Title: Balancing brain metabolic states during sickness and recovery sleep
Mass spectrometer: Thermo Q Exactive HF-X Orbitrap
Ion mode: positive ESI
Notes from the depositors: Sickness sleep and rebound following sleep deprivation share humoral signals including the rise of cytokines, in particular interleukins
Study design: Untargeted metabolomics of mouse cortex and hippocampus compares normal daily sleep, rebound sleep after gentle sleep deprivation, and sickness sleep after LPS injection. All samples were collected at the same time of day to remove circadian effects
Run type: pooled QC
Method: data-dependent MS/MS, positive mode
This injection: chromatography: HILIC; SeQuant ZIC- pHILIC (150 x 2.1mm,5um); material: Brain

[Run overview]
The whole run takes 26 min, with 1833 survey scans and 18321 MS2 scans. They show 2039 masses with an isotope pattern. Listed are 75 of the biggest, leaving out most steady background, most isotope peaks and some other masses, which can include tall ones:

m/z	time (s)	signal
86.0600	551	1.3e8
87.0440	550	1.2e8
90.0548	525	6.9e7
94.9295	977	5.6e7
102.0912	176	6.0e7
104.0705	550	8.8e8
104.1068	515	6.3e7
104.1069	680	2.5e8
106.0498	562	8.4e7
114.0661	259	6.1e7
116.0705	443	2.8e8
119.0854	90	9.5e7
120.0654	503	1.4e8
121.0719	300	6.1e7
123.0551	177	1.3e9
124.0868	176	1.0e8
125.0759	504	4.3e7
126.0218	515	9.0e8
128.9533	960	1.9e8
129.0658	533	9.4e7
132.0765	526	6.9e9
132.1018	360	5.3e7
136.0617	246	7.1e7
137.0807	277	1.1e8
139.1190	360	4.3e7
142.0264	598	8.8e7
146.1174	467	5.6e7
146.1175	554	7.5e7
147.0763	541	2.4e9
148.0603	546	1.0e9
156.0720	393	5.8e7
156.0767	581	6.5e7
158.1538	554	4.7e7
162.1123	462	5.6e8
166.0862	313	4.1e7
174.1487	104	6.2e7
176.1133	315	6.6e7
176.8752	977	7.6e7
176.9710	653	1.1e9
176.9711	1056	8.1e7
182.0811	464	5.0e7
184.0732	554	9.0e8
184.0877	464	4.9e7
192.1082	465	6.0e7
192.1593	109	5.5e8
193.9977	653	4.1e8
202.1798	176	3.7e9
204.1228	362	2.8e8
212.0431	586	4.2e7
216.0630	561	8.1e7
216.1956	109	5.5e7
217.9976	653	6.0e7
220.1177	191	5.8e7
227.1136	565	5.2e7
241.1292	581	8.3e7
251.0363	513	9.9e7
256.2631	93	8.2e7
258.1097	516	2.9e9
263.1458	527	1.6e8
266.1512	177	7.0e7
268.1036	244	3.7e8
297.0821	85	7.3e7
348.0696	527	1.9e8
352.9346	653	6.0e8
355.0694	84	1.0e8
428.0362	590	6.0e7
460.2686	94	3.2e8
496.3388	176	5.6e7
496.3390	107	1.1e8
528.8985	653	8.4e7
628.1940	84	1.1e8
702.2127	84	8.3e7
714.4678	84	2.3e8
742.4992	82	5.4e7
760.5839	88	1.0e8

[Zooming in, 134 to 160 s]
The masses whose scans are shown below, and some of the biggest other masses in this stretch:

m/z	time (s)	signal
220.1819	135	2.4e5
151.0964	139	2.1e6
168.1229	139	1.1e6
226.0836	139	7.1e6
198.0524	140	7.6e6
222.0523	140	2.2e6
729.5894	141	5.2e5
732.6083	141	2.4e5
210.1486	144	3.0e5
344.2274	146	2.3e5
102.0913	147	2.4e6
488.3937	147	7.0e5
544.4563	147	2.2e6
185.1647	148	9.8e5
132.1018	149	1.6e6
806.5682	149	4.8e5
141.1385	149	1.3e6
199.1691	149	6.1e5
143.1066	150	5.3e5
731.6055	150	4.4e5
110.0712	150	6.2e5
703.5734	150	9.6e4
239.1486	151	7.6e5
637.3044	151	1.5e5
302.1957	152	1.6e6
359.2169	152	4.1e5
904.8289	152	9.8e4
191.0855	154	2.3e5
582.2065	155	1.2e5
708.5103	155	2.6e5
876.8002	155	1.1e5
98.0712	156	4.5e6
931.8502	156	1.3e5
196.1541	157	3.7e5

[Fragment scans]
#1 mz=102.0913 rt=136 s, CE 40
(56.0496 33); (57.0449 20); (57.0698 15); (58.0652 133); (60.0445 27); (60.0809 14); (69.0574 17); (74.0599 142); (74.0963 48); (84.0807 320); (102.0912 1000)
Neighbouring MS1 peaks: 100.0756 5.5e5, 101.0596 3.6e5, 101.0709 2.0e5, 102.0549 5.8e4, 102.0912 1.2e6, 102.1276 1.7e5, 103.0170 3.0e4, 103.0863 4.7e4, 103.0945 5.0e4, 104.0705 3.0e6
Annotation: The ion is C5H12NO+. (p = 1.00).
Peak formulas, by exact mass:
102.0912 = C5H12NO+ precursor
84.0807 = C5H10N+ (H2O lost)
74.0963 = C4H12N+ (CO lost)
74.0599 = C3H8NO+ (C2H4 lost)
60.0809 = C3H10N+ (C2H2O lost)
60.0445 = C2H6NO+ (C3H6 lost)
58.0652 = C3H8N+ (C2H4O lost)
57.0698 = C4H9+ (CH3NO lost)
56.0496 = C3H6N+ (C2H6O lost)

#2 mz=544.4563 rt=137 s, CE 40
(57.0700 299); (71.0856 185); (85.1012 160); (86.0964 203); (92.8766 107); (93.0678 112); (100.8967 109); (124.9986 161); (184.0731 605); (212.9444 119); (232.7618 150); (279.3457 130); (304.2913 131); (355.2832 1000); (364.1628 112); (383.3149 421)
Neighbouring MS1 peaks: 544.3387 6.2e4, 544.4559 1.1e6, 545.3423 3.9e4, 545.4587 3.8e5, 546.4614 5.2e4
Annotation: By mass alone: 86.0964 C5H12N+, 85.1012 C6H13+, 71.0856 C5H11+, 57.0700 C4H9+.

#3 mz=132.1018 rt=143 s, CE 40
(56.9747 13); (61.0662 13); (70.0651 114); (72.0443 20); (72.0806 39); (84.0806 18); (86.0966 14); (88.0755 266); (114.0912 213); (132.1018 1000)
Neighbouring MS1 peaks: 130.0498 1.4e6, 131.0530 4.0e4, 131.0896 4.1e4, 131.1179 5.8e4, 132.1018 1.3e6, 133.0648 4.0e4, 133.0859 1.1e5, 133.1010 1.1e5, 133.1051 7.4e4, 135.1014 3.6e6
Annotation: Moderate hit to 4-(2-Hydroxyethyl)morpholine, OCCN1CCOCC1; C6H13NO2 as [M+H]+. The formula is firmer than the structure.
Peak formulas, by exact mass:
132.1018 = C6H14NO2+ precursor
114.0912 = C6H12NO+ (H2O lost)
88.0755 = C4H10NO+ (C2H4O lost)
86.0966 = C5H12N+ (CH2O2 lost)
84.0806 = C5H10N+ (CH4O2 lost)
70.0651 = C4H8N+ (C2H6O2 lost)

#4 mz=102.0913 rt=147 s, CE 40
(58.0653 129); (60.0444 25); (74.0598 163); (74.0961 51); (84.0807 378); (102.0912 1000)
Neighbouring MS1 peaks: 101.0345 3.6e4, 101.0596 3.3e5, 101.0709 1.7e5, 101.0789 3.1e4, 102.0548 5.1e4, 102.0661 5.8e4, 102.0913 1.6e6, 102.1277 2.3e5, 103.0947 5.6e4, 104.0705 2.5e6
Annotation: The ion is C5H12NO+. (p = 1.00).
Peak formulas, by exact mass:
102.0912 = C5H12NO+ precursor
84.0807 = C5H10N+ (H2O lost)
74.0961 = C4H12N+ (CO lost)
74.0598 = C3H8NO+ (C2H4 lost)
60.0444 = C2H6NO+ (C3H6 lost)
58.0653 = C3H8N+ (C2H4O lost)

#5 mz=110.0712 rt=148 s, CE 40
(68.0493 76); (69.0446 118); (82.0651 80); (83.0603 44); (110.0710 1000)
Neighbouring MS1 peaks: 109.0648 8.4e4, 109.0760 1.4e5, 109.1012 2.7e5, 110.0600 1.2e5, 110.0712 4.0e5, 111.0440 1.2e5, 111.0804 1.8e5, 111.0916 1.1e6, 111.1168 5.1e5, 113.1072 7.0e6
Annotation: The ion is C5H8N3+. (p = 1.00).
Peak formulas, by exact mass:
110.0710 = C5H8N3+ precursor
83.0603 = C4H7N2+ (HCN lost)
69.0446 = C3H5N2+ (C2H3N lost)
68.0493 = C4H6N+ (CH2N2 lost)

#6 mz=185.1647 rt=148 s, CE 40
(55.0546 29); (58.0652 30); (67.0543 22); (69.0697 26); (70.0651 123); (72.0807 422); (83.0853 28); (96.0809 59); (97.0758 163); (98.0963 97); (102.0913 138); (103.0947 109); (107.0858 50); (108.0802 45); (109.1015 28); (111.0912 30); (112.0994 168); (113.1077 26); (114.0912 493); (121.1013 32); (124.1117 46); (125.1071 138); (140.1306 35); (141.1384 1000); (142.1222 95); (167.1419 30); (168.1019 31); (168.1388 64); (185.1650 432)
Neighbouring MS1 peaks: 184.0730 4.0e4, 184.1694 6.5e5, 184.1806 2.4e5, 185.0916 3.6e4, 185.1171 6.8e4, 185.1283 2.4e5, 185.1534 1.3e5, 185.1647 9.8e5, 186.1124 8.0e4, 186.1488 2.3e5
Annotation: The ion is C10H21N2O+. (p = 0.99).
Peak formulas, by exact mass:
185.1650 = C10H21N2O+ precursor
168.1388 = C10H18NO+ (NH3 lost)
142.1222 = C8H16NO+ (C2H5N lost)
141.1384 = C8H17N2+ (C2H4O lost)
125.1071 = C7H13N2+ (C3H8O lost)
124.1117 = C8H14N+ (C2H7NO lost)
114.0912 = C6H12NO+ (C4H9N lost)
108.0802 = C7H10N+
107.0858 = C8H11+
102.0913 = C5H12NO+ (C5H9N lost)
98.0963 = C6H12N+ (C4H9NO lost)
97.0758 = C5H9N2+ (C5H12O lost)
96.0809 = C6H10N+ (C4H11NO lost)
72.0807 = C4H10N+
70.0651 = C4H8N+

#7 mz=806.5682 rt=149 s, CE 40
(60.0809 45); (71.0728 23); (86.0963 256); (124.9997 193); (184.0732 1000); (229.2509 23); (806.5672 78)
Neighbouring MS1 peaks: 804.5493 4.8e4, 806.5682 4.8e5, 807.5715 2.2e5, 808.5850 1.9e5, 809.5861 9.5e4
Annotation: Level 3: PC 38:6 | C46H80NO8P | [M+H]+.
Peak formulas, by exact mass:
806.5672 = C46H81NO8P+ precursor
184.0732 = C5H15NO4P+
124.9997 = C2H6O4P+
86.0963 = C5H12N+
60.0809 = C3H10N+

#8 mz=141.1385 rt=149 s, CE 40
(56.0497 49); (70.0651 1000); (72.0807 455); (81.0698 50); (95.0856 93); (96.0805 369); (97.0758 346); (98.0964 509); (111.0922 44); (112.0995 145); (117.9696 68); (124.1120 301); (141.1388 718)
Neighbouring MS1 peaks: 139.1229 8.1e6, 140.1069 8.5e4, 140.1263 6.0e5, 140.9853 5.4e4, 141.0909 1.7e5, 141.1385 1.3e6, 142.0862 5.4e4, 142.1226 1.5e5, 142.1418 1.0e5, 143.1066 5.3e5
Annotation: The ion is C8H17N2+. (p = 1.00).
Peak formulas, by exact mass:
141.1388 = C8H17N2+ precursor
124.1120 = C8H14N+ (NH3 lost)
111.0922 = C6H11N2+ (C2H6 lost)
98.0964 = C6H12N+ (C2H5N lost)
97.0758 = C5H9N2+ (C3H8 lost)
96.0805 = C6H10N+ (C2H7N lost)
95.0856 = C7H11+ (CH6N2 lost)
81.0698 = C6H9+ (C2H8N2 lost)
72.0807 = C4H10N+ (C4H7N lost)
70.0651 = C4H8N+ (C4H9N lost)
56.0497 = C3H6N+ (C5H11N lost)

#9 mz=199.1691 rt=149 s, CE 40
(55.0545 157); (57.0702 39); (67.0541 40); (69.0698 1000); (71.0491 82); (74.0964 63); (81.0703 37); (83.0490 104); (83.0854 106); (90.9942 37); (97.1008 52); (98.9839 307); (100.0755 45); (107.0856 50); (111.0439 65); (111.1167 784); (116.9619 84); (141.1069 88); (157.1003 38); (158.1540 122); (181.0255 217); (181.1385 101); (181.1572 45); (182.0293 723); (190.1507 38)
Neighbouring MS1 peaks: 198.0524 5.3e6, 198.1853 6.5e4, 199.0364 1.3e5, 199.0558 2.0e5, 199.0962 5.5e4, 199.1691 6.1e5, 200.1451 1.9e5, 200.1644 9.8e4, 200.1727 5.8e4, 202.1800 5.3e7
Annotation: The ion is C12H23O2+. (p = 1.00).
Ranked candidates:
Citronellyl acetate, CC(=O)OCCC(C)CCC=C(C)C as [M+H]+ 7%
CC(C)C(=O)OCC(C)(C)C(O)C(C)C as [M+H-H2O]+ 3%
other 90%
Peak formulas, by exact mass:
111.1167 = C8H15+ (C4H8O2 lost)
107.0856 = C8H11+
97.1008 = C7H13+
83.0854 = C6H11+
83.0490 = C5H7O+
71.0491 = C4H7O+
69.0698 = C5H9+
55.0545 = C4H7+

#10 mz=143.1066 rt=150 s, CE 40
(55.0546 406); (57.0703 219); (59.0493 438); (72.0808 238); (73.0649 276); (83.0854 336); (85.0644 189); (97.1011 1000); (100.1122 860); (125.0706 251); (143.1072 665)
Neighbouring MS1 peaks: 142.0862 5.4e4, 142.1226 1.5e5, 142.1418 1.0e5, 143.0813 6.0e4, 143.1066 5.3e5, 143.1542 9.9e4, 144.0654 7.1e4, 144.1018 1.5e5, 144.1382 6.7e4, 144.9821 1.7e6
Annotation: The ion is C8H15O2+. (p = 0.99).
Ranked candidates for C8H14O2 [M+H]+:
6-Methylheptan-2,4-dione, CC(=O)CC(=O)CC(C)C 12%
3,3,4-trimethyloxan-2-one, CC1CCOC(=O)C1(C)C 3%
2-ethyl-3-methylpent-3-enoic acid, CC=C(C)C(CC)C(=O)O 3%
other 82%
Peak formulas, by exact mass:
143.1072 = C8H15O2+ precursor
97.1011 = C7H13+ (CH2O2 lost)
85.0644 = C5H9O+ (C3H6O lost)
83.0854 = C6H11+ (C2H4O2 lost)
73.0649 = C4H9O+ (C4H6O lost)
59.0493 = C3H7O+ (C5H8O lost)
57.0703 = C4H9+ (C4H6O2 lost)
55.0546 = C4H7+ (C4H8O2 lost)

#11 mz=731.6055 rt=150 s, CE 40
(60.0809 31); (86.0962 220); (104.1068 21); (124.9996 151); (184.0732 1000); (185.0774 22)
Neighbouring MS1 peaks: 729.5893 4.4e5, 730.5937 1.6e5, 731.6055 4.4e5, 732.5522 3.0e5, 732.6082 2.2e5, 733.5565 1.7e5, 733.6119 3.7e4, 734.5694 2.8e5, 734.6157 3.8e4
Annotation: SM 36:1;O2, C41H83N2O6P, [M+H]+; sphingomyelin by its class-specific fragments.
Peak formulas, by exact mass:
184.0732 = C5H15NO4P+
124.9996 = C2H6O4P+
86.0962 = C5H12N+

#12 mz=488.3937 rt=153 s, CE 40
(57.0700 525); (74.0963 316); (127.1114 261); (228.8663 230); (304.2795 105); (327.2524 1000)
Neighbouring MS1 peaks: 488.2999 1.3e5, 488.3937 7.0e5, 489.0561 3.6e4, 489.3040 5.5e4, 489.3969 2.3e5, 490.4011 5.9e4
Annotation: The ion is C27H54NO6+. (p = 1.00).
Peak formulas, by exact mass:
327.2524 = C19H35O4+
127.1114 = C8H15O+
57.0700 = C4H9+

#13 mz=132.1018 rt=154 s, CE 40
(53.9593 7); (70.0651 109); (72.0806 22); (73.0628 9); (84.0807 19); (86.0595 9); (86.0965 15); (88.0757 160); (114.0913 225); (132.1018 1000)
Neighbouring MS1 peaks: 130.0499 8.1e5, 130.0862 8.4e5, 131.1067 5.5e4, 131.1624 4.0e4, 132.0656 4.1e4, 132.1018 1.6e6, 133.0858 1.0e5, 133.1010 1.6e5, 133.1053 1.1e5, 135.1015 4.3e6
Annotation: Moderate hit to 4-(2-Hydroxyethyl)morpholine, OCCN1CCOCC1; C6H13NO2 as [M+H]+. The formula is firmer than the structure.
Peak formulas, by exact mass:
132.1018 = C6H14NO2+ precursor
114.0913 = C6H12NO+ (H2O lost)
88.0757 = C4H10NO+ (C2H4O lost)
86.0965 = C5H12N+ (CH2O2 lost)
84.0807 = C5H10N+ (CH4O2 lost)
70.0651 = C4H8N+ (C2H6O2 lost)

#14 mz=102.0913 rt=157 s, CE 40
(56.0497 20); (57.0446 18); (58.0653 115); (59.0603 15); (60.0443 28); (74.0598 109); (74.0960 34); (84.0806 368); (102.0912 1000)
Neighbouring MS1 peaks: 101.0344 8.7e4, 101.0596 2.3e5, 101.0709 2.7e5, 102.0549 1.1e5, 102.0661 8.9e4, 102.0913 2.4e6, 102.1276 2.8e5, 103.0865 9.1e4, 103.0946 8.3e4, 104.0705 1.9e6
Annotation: The ion is C5H12NO+. (p = 1.00).
Peak formulas, by exact mass:
102.0912 = C5H12NO+ precursor
84.0806 = C5H10N+ (H2O lost)
74.0960 = C4H12N+ (CO lost)
74.0598 = C3H8NO+ (C2H4 lost)
60.0443 = C2H6NO+ (C3H6 lost)
58.0653 = C3H8N+ (C2H4O lost)
56.0497 = C3H6N+ (C2H6O lost)

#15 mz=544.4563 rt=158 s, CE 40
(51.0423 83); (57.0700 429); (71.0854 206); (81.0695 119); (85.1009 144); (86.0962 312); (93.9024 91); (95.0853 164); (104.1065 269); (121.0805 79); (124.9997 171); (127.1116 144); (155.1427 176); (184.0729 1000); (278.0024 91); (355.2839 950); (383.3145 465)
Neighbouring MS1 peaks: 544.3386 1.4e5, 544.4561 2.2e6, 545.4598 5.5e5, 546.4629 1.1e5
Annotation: By mass alone: 155.1427 C10H19O+, 127.1116 C8H15O+, 104.1065 C5H14NO+, 95.0853 C7H11+, 86.0962 C5H12N+, 85.1009 C6H13+, 81.0695 C6H9+, 71.0854 C5H11+, 57.0700 C4H9+.

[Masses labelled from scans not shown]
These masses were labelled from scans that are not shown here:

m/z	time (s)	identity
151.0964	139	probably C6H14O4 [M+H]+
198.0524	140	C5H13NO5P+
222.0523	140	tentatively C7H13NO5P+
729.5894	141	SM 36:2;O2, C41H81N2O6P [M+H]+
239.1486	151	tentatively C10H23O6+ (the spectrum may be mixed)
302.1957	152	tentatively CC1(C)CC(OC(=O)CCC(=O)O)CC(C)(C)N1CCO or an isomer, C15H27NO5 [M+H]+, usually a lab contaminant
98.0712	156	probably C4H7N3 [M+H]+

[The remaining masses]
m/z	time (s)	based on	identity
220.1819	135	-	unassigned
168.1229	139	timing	probably [M+NH4]+ of the molecule that gives 151.0964 (C6H14O4)
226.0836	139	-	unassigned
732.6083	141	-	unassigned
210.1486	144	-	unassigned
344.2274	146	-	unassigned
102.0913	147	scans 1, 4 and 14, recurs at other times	C5H12NO+ (perhaps background, or a peak's tail)
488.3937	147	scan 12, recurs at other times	C27H54NO6+ (perhaps background, or a peak's tail)
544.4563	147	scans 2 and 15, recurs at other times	unassigned (perhaps background, or a peak's tail)
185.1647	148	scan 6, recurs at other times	C10H21N2O+ (perhaps background, or a peak's tail)
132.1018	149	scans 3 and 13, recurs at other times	tentatively 4-(2-Hydroxyethyl)morpholine or an isomer, C6H13NO2 [M+H]+, usually a lab contaminant (perhaps background, or a peak's tail)
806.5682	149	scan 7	PC 38:6, C46H80NO8P [M+H]+
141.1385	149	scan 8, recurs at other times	C8H17N2+ (perhaps background, or a peak's tail)
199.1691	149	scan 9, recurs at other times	C12H23O2+ (perhaps background, or a peak's tail)
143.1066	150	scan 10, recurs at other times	C8H15O2+ (perhaps background, or a peak's tail)
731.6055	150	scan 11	SM 36:1;O2, C41H83N2O6P [M+H]+
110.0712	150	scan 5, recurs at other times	C5H8N3+ (perhaps background, or a peak's tail)
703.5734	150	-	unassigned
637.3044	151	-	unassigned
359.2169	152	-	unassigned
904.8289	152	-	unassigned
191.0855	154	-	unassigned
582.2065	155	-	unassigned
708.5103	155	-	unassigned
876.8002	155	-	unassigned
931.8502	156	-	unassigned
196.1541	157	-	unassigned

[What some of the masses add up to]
- At 139 s, 2 masses probably come from one molecule, C6H14O4: 151.0964 [M+H]+ and 168.1229 [M+NH4]+.